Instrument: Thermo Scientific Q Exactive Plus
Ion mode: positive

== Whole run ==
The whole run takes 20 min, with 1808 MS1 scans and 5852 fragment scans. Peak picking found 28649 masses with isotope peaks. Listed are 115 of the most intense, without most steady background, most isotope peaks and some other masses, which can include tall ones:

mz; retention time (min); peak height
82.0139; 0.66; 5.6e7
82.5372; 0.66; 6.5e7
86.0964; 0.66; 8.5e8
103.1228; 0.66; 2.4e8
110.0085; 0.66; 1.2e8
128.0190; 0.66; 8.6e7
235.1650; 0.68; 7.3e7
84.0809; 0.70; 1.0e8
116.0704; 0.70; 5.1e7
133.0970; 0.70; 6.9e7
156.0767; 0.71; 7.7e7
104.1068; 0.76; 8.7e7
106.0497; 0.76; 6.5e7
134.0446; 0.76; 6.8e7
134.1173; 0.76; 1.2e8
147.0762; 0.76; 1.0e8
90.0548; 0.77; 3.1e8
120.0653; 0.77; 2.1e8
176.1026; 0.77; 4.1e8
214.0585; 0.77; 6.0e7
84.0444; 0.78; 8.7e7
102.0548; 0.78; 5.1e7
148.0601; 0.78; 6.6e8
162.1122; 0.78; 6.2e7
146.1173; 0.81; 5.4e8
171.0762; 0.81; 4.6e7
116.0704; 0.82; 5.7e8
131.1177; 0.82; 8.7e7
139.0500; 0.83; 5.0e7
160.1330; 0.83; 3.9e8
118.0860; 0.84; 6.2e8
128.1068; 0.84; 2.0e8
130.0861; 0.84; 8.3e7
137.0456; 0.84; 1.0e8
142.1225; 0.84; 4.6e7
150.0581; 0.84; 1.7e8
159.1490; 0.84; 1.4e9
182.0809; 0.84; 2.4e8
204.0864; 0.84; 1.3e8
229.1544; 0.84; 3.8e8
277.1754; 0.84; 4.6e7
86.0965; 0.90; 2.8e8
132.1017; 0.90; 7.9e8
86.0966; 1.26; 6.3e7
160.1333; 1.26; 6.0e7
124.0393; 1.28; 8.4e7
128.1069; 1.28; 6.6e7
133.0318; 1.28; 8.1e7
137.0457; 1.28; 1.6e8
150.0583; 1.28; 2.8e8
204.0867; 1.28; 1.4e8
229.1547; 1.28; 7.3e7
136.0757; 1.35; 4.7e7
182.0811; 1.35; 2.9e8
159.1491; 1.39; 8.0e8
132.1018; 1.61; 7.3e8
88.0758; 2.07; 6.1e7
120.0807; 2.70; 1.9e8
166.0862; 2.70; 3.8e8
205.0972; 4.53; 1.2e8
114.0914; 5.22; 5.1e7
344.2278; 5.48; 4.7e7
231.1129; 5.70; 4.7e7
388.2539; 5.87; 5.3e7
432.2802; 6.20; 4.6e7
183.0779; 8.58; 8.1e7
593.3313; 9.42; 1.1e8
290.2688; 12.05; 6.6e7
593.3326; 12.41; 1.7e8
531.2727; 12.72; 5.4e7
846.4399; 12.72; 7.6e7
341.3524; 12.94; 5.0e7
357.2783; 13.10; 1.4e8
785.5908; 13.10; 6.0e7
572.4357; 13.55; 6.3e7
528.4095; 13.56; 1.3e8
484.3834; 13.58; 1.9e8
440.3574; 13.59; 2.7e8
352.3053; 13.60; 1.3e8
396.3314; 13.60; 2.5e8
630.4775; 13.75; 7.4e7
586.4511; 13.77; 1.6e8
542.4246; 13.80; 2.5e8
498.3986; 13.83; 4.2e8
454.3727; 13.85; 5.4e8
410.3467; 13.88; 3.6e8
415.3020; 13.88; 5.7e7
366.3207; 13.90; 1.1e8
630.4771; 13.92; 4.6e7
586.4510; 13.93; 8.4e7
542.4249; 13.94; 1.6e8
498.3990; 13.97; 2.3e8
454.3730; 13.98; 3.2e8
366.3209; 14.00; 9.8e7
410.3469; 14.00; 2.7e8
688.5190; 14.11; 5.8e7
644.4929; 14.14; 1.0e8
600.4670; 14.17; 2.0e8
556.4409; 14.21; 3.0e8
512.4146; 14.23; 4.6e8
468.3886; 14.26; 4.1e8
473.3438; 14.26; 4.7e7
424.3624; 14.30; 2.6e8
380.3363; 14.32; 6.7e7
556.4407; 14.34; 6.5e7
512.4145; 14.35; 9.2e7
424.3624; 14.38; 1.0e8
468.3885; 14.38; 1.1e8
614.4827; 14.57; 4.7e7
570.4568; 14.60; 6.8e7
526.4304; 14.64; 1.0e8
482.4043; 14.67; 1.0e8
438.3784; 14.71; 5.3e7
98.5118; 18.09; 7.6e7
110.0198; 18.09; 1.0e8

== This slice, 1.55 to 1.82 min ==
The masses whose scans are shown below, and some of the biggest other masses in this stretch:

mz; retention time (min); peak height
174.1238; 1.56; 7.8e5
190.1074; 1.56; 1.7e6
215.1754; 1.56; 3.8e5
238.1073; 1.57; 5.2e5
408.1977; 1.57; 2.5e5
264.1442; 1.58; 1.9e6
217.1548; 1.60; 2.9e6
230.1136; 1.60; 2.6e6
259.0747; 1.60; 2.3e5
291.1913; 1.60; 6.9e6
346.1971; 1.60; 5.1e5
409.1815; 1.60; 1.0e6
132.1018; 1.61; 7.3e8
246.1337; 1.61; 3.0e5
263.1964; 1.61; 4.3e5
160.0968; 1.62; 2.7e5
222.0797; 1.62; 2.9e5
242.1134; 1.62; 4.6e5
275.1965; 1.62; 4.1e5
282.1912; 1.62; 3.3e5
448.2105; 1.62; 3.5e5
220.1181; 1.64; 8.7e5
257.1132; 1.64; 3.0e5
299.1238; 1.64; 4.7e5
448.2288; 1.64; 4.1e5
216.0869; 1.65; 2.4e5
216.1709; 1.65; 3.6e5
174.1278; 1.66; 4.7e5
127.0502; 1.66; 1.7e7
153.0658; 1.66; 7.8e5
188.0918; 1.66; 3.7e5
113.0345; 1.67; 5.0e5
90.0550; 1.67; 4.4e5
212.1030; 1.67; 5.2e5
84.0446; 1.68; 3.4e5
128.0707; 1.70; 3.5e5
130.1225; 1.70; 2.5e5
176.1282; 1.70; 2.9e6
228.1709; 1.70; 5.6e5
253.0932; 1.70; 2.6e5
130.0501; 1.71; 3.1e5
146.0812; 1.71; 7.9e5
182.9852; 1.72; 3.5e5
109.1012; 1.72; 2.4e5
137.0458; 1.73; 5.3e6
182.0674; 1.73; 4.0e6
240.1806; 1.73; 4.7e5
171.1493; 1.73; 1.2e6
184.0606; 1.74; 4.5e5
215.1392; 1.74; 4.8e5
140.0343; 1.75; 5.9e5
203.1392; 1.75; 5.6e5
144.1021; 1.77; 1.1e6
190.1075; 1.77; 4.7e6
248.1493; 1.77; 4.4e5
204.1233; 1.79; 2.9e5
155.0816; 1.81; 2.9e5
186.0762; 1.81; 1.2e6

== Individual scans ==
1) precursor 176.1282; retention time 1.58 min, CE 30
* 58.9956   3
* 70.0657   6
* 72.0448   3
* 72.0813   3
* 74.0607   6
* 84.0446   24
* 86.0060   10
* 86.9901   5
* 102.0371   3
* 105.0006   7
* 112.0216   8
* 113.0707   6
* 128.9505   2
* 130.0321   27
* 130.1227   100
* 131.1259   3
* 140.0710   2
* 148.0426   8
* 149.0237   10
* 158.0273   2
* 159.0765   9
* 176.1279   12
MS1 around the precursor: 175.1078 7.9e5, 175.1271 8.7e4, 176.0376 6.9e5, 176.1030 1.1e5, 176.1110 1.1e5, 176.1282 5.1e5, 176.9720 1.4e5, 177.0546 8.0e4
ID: C8H18NO3+; most likely C8H17NO3 as [M+H]+. No structure assigned. Likely class: Carboxylic acids and derivatives. The spectrum may be mixed.
Fragment ions: 70.0657 = C4H8N+; 74.0607 = C3H8NO+; 84.0446 = C4H6NO+; 130.1227 = C7H16NO+ loss of CH2O2; 176.1279 = C8H18NO3+ precursor

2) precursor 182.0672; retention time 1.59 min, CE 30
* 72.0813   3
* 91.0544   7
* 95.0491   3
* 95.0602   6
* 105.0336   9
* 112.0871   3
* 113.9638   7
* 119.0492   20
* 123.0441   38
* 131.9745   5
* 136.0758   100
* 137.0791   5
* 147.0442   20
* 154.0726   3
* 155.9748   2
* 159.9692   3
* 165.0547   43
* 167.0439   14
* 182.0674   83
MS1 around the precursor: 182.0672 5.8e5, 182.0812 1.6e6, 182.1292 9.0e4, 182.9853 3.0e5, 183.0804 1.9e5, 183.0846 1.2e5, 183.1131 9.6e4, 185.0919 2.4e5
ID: Ion formula probably C6H8N5O2+. This scan alone may not settle the call. The spectrum may be mixed.

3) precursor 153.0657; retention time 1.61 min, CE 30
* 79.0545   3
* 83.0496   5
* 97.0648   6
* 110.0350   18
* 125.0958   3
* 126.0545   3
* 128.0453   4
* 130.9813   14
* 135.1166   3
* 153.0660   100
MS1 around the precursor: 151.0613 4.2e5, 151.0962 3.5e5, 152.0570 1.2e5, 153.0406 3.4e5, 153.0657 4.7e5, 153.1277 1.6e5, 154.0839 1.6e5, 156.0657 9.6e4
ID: Ion formula probably C7H9N2O2+. May be an in-source fragment. The spectrum may be mixed.

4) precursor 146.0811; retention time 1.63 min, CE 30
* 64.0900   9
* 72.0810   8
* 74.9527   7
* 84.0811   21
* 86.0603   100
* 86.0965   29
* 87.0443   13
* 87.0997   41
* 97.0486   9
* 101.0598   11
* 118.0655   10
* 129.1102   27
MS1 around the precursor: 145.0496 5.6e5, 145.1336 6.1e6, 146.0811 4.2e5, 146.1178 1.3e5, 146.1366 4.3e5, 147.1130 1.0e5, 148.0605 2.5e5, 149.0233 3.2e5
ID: C6H12NO3+; most likely C6H11NO3 as [M+H]+. No structure assigned. The spectrum may be mixed.
Candidates for C6H11NO3 [M+H]+, with the chance of each: 0.33 4-acetamidobutanoate, CC(=O)NCCCC(=O)O; 0.67 something else
Fragment ions: 72.0810 = C4H10N+ loss of C2H2O3; 84.0811 = C5H10N+ loss of CH2O3; 86.0603 = C4H8NO+ loss of C2H4O2; 87.0443 = C4H7O2+ loss of C2H5NO; 101.0598 = C5H9O2+ loss of CH3NO

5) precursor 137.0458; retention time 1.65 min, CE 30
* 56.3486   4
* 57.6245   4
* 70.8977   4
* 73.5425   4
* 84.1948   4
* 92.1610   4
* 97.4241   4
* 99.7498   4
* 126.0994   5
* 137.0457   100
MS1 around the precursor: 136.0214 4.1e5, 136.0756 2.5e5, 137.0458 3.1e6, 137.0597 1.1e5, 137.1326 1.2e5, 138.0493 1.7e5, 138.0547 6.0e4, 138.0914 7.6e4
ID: The ion is C5H5N4O+. This scan alone may not settle the call.

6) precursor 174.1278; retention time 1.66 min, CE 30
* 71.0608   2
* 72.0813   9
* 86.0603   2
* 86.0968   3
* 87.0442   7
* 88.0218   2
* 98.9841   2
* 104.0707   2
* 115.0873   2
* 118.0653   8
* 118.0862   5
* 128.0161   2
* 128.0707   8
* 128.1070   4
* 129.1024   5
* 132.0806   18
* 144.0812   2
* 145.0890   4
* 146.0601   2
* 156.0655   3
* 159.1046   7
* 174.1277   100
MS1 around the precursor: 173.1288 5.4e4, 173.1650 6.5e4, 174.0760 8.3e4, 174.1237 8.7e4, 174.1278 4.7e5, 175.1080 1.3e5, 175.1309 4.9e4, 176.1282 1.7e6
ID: The ion is C12H16N+. This scan alone may not settle the call.
Candidates for C12H15N [M+H]+, with the chance of each: 0.29 2,2,4-Trimethyl-1,2-dihydroquinoline, CC1=CC(C)(C)Nc2ccccc21; 0.71 something else
Fragment ions: 72.0813 = C4H10N+; 86.0968 = C5H12N+ loss of C7H4; 118.0653 = C8H8N+ loss of C4H8; 132.0806 = C9H10N+ loss of C3H6; 144.0812 = C10H10N+ loss of C2H6; 145.0890 = C10H11N+•; 159.1046 = C11H13N+•; 174.1277 = C12H16N+ precursor

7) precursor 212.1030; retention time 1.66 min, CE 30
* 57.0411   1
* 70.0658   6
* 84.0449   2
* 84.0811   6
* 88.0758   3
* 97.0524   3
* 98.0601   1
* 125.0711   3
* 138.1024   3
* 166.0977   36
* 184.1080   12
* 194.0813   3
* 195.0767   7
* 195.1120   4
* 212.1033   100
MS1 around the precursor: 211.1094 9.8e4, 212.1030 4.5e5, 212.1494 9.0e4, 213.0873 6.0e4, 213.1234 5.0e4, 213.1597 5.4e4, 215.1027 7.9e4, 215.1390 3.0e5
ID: The ion is C9H14N3O3+. Likely class: Carboxylic acids and derivatives.
Fragment ions: 70.0658 = C4H8N+; 84.0449 = C4H6NO+; 84.0811 = C5H10N+; 88.0758 = C4H10NO+; 125.0711 = C6H9N2O+ loss of C3H5NO2; 138.1024 = C7H12N3+ loss of C2H2O3; 166.0977 = C8H12N3O+ loss of CH2O2; 184.1080 = C8H14N3O2+ loss of CO; 195.0767 = C9H11N2O3+ loss of NH3; 212.1033 = C9H14N3O3+ precursor

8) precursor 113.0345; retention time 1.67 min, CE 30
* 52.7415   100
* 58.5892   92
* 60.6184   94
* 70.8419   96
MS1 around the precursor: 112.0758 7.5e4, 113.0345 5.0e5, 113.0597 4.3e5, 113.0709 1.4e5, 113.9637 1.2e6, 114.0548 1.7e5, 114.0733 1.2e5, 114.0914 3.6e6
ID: Ion formula probably C4H5N2O2+. This scan alone may not settle the call. Much of the strong signal is not assigned to this ion. The spectrum may be mixed.

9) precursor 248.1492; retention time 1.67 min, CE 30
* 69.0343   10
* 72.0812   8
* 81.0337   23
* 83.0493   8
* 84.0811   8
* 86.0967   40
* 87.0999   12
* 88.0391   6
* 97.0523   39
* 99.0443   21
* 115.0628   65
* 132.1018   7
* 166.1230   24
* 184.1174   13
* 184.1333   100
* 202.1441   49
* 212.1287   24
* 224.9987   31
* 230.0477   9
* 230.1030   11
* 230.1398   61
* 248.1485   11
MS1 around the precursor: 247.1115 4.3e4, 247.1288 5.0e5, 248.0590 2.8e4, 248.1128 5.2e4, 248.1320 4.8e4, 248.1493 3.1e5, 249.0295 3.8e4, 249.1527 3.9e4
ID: C11H22NO5+; most likely C11H21NO5 as [M+H]+. No structure assigned. Likely class: Carboxylic acids and derivatives.
Fragment ions: 69.0343 = C4H5O+; 72.0812 = C4H10N+; 81.0337 = C5H5O+; 83.0493 = C5H7O+; 84.0811 = C5H10N+; 86.0967 = C5H12N+; 88.0391 = C3H6NO2+; 99.0443 = C5H7O2+; 132.1018 = C6H14NO2+; 166.1230 = C10H16NO+; 184.1333 = C10H18NO2+ loss of CH2O2 + H2O; 202.1441 = C10H20NO3+ loss of CH2O2; 212.1287 = C11H18NO3+ loss of 2 H2O; 248.1485 = C11H22NO5+ precursor

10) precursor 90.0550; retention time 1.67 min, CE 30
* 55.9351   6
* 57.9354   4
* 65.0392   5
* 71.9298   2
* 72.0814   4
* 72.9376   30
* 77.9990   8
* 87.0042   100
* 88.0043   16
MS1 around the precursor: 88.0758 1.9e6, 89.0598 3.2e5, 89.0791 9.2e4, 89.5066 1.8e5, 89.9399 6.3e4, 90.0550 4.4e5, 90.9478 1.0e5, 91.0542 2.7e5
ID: The ion is C3H8NO2+. Much of the strong signal is not assigned to this ion.

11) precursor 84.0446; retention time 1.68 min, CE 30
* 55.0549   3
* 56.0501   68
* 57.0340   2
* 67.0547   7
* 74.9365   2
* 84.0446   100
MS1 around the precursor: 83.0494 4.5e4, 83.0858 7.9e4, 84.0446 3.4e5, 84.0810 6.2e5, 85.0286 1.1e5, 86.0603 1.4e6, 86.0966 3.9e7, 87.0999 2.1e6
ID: The ion is C4H6NO+. May be an in-source fragment.
Fragment ions: 56.0501 = C3H6N+ loss of CO; 84.0446 = C4H6NO+ precursor

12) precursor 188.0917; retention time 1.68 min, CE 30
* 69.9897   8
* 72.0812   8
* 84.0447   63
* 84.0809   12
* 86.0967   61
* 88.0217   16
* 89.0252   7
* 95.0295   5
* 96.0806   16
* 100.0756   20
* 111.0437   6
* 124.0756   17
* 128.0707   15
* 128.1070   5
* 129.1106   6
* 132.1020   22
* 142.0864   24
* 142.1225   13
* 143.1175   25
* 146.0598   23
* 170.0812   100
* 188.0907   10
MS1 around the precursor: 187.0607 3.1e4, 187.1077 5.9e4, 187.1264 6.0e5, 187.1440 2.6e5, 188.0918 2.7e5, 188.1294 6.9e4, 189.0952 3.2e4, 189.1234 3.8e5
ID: The ion is C8H14NO4+. Likely class: Carboxylic acids and derivatives.
Fragment ions: 72.0812 = C4H10N+; 84.0447 = C4H6NO+; 84.0809 = C5H10N+; 86.0967 = C5H12N+; 96.0806 = C6H10N+ loss of C2H4O4; 100.0756 = C5H10NO+ loss of C3H4O3; 111.0437 = C6H7O2+ loss of C2H7NO2; 124.0756 = C7H10NO+ loss of CH2O2 + H2O; 128.0707 = C6H10NO2+ loss of C2H4O2; 132.1020 = C6H14NO2+ loss of C2O2; 142.0864 = C7H12NO2+ loss of CH2O2; 170.0812 = C8H12NO3+ loss of H2O; 188.0907 = C8H14NO4+ precursor

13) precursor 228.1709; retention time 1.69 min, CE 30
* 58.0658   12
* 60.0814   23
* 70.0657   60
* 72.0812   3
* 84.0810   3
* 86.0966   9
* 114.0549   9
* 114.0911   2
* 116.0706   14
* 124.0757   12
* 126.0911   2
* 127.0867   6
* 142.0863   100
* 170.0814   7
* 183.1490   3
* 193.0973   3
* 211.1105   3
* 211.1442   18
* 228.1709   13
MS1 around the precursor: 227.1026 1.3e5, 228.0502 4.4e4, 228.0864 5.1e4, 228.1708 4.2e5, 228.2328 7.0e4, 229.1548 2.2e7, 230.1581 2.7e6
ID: Ion formula probably C11H22N3O2+.
Candidates for C11H22N3O2 [M]+, with the chance of each: 0.07 C[N+](C)(C)CCC(=O)N1CCCC1C(N)=O (in silico); 0.03 CC(C(=O)N1CCCC1C(N)=O)[N+](C)(C)C (in silico); 0.90 something else
Fragment ions: 58.0658 = C3H8N+; 60.0814 = C3H10N+; 70.0657 = C4H8N+; 86.0966 = C5H12N+; 114.0549 = C5H8NO2+; 116.0706 = C5H10NO2+; 124.0757 = C7H10NO+; 127.0867 = C6H11N2O+; 142.0863 = C7H12NO2+ loss of C4H10N2; 211.1442 = C11H19N2O2+ loss of NH3; 228.1709 = C11H22N3O2+ precursor

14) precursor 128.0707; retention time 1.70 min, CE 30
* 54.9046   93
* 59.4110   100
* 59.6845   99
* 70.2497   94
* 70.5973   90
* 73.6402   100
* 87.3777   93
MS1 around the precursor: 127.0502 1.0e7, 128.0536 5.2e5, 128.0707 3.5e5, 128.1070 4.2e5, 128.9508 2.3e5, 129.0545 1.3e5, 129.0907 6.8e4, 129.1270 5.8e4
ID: Ion formula probably C6H10NO2+. This scan alone may not settle the call. Much of the strong signal is not assigned to this ion. The spectrum may be mixed.

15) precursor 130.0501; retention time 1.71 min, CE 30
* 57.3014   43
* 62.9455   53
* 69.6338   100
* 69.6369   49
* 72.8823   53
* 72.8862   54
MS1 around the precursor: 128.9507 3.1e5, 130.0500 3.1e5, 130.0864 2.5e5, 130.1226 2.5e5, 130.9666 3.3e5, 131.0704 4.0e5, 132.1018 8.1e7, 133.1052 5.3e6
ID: Ion formula probably C5H8NO3+. This scan alone may not settle the call. Much of the strong signal is not assigned to this ion. The spectrum may be mixed.

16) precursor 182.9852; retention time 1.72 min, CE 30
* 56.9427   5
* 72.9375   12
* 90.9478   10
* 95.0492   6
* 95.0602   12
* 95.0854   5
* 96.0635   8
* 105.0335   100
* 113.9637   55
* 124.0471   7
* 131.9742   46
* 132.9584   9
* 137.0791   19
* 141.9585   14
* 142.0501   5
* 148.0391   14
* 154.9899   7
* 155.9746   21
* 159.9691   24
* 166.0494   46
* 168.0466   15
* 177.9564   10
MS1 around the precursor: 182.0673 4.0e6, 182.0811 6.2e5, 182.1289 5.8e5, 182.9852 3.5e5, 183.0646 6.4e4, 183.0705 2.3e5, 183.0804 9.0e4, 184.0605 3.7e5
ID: Likely inorganic or metal-containing ion. The spectrum may be mixed.

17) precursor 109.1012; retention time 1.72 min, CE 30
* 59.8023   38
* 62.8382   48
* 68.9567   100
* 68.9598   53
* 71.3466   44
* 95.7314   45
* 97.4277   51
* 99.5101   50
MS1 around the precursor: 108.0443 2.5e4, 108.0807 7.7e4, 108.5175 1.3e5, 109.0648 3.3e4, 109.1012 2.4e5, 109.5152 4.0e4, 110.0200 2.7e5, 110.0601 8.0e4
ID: Ion formula probably C8H13+. May be an in-source fragment. Much of the strong signal is not assigned to this ion. The spectrum may be mixed.

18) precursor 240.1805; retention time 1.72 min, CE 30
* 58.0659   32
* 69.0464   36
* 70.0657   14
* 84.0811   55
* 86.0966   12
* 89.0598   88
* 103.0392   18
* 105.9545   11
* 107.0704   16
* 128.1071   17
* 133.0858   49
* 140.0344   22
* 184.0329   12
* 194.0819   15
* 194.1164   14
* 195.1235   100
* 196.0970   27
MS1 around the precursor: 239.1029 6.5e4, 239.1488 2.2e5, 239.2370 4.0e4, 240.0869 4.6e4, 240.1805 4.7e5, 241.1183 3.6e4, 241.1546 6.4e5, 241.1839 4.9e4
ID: The ion is C10H26NO5+. Likely class: Organooxygen compounds. This scan alone may not settle the call.
Fragment ions: 89.0598 = C4H9O2+; 103.0392 = C4H7O3+; 107.0704 = C4H11O3+; 195.1235 = C8H19O5+ loss of C2H7N

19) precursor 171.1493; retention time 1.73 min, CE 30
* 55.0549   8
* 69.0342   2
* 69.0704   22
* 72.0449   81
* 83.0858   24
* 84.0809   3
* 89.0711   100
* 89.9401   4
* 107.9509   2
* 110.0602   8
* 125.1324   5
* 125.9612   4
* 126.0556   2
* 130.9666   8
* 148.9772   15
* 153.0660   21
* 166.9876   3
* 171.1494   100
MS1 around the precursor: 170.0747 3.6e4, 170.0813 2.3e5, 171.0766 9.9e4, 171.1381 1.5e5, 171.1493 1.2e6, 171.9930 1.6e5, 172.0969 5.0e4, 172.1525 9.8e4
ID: C9H19N2O+; most likely C9H18N2O as [M+H]+. No structure assigned.
Candidates for C9H18N2O [M+H]+, with the chance of each: 0.27 3-Cyclohexyl-1,1-dimethylurea, CN(C)C(=O)NC1CCCCC1; 0.73 something else
Fragment ions: 55.0549 = C4H7+; 69.0704 = C5H9+; 72.0449 = C3H6NO+ loss of C6H13N; 83.0858 = C6H11+ loss of C3H8N2O; 89.0711 = C3H9N2O+ loss of C6H10; 171.1494 = C9H19N2O+ precursor

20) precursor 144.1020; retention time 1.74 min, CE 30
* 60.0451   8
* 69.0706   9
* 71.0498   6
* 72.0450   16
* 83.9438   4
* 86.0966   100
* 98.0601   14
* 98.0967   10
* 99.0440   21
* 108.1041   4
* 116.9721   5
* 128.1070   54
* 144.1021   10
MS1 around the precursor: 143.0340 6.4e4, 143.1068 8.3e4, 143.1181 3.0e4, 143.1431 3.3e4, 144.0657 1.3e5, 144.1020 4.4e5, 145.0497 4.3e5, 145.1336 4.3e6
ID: The ion is C7H14NO2+.
Fragment ions: 60.0451 = C2H6NO+ loss of C5H8O; 69.0706 = C5H9+ loss of C2H5NO2; 71.0498 = C4H7O+ loss of C3H7NO; 72.0450 = C3H6NO+ loss of C4H8O; 86.0966 = C5H12N+ loss of C2H2O2; 98.0601 = C5H8NO+ loss of C2H6O; 98.0967 = C6H12N+ loss of CH2O2; 99.0440 = C5H7O2+ loss of C2H7N; 144.1021 = C7H14NO2+ precursor

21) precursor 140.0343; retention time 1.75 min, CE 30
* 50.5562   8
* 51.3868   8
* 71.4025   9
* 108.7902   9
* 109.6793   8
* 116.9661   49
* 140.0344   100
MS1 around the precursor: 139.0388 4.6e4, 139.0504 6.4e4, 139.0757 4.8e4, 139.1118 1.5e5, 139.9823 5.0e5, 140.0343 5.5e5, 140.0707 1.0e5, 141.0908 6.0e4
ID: The ion is C6H6NO3+. May be an in-source fragment. The spectrum may be mixed.

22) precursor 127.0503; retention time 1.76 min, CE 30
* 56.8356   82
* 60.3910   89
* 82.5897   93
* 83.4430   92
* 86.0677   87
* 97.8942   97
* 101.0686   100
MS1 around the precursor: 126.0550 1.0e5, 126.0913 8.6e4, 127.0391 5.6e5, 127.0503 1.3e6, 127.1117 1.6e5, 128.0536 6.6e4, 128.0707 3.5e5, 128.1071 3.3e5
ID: Ion formula probably C5H7N2O2+. Much of the strong signal is not assigned to this ion.

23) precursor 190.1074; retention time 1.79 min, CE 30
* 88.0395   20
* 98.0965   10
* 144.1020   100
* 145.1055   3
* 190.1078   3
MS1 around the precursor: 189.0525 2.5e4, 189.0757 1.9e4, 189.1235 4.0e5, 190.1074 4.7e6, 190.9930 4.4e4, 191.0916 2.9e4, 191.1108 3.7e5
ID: The ion is C8H16NO4+. Likely class: Carboxylic acids and derivatives.
Fragment ions: 88.0395 = C3H6NO2+; 98.0965 = C6H12N+ loss of C2H4O4; 144.1020 = C7H14NO2+ loss of CH2O2; 190.1078 = C8H16NO4+ precursor

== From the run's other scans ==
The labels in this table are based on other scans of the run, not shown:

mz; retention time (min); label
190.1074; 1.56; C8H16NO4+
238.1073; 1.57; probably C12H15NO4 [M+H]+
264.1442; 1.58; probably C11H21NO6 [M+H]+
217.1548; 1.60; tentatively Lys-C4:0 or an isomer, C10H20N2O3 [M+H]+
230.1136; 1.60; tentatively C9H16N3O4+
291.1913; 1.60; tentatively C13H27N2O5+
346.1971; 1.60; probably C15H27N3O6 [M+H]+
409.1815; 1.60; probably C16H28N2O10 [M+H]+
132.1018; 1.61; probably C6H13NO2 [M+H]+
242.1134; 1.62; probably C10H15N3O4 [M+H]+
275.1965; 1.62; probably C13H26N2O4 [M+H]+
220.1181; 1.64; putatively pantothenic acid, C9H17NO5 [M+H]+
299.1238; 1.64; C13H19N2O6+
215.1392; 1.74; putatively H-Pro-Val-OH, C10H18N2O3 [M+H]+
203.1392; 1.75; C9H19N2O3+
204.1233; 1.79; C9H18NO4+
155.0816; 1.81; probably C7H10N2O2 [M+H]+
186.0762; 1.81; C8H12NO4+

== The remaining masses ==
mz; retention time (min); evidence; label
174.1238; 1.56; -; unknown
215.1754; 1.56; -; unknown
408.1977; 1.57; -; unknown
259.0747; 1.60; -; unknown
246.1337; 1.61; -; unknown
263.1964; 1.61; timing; probably [2M+H]+ of the molecule that gives 132.1018 (C6H13NO2)
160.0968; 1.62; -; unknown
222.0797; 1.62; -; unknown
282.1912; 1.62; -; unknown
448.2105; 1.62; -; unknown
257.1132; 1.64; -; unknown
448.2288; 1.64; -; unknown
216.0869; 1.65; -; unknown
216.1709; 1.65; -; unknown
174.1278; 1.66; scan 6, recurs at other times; probably C12H16N+ (perhaps background, or a peak's tail)
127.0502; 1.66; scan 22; tentatively C5H7N2O2+ (the spectrum may be mixed)
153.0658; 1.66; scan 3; tentatively C7H9N2O2+ (the spectrum may be mixed)
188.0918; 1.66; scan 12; C8H14NO4+
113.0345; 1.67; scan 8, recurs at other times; tentatively C4H5N2O2+ (the spectrum may be mixed) (perhaps background, or a peak's tail)
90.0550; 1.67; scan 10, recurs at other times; probably C3H8NO2+ (the spectrum may be mixed) (perhaps background, or a peak's tail)
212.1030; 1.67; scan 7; C9H14N3O3+
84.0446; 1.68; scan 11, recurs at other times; C4H6NO+ (perhaps background, or a peak's tail)
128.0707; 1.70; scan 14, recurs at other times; tentatively C6H10NO2+ (the spectrum may be mixed) (perhaps background, or a peak's tail)
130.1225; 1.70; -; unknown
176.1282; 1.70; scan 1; probably C8H17NO3 [M+H]+ (the spectrum may be mixed)
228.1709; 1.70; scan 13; tentatively C11H22N3O2+
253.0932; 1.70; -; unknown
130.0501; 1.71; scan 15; tentatively C5H8NO3+ (the spectrum may be mixed)
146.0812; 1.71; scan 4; probably C6H11NO3 [M+H]+ (the spectrum may be mixed)
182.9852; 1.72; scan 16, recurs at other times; probably an inorganic or metal-containing ion (perhaps background, or a peak's tail)
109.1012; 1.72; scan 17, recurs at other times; tentatively C8H13+ (the spectrum may be mixed) (perhaps background, or a peak's tail)
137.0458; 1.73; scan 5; probably C5H5N4O+
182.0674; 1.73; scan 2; tentatively C6H8N5O2+ (the spectrum may be mixed)
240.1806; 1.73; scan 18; probably C10H26NO5+
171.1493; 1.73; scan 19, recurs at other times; probably C9H18N2O [M+H]+ (perhaps background, or a peak's tail)
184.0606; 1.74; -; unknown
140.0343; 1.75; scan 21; probably C6H6NO3+ (the spectrum may be mixed)
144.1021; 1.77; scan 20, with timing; C7H14NO2+, probably an in-source fragment of the molecule that gives 190.1075 (C8H16NO4+)
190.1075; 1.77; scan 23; C8H16NO4+
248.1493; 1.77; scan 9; probably C11H21NO5 [M+H]+

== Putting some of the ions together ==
- At 1.61 min, 2 masses probably come from one molecule, C6H13NO2: 132.1018 [M+H]+ and 263.1964 [2M+H]+.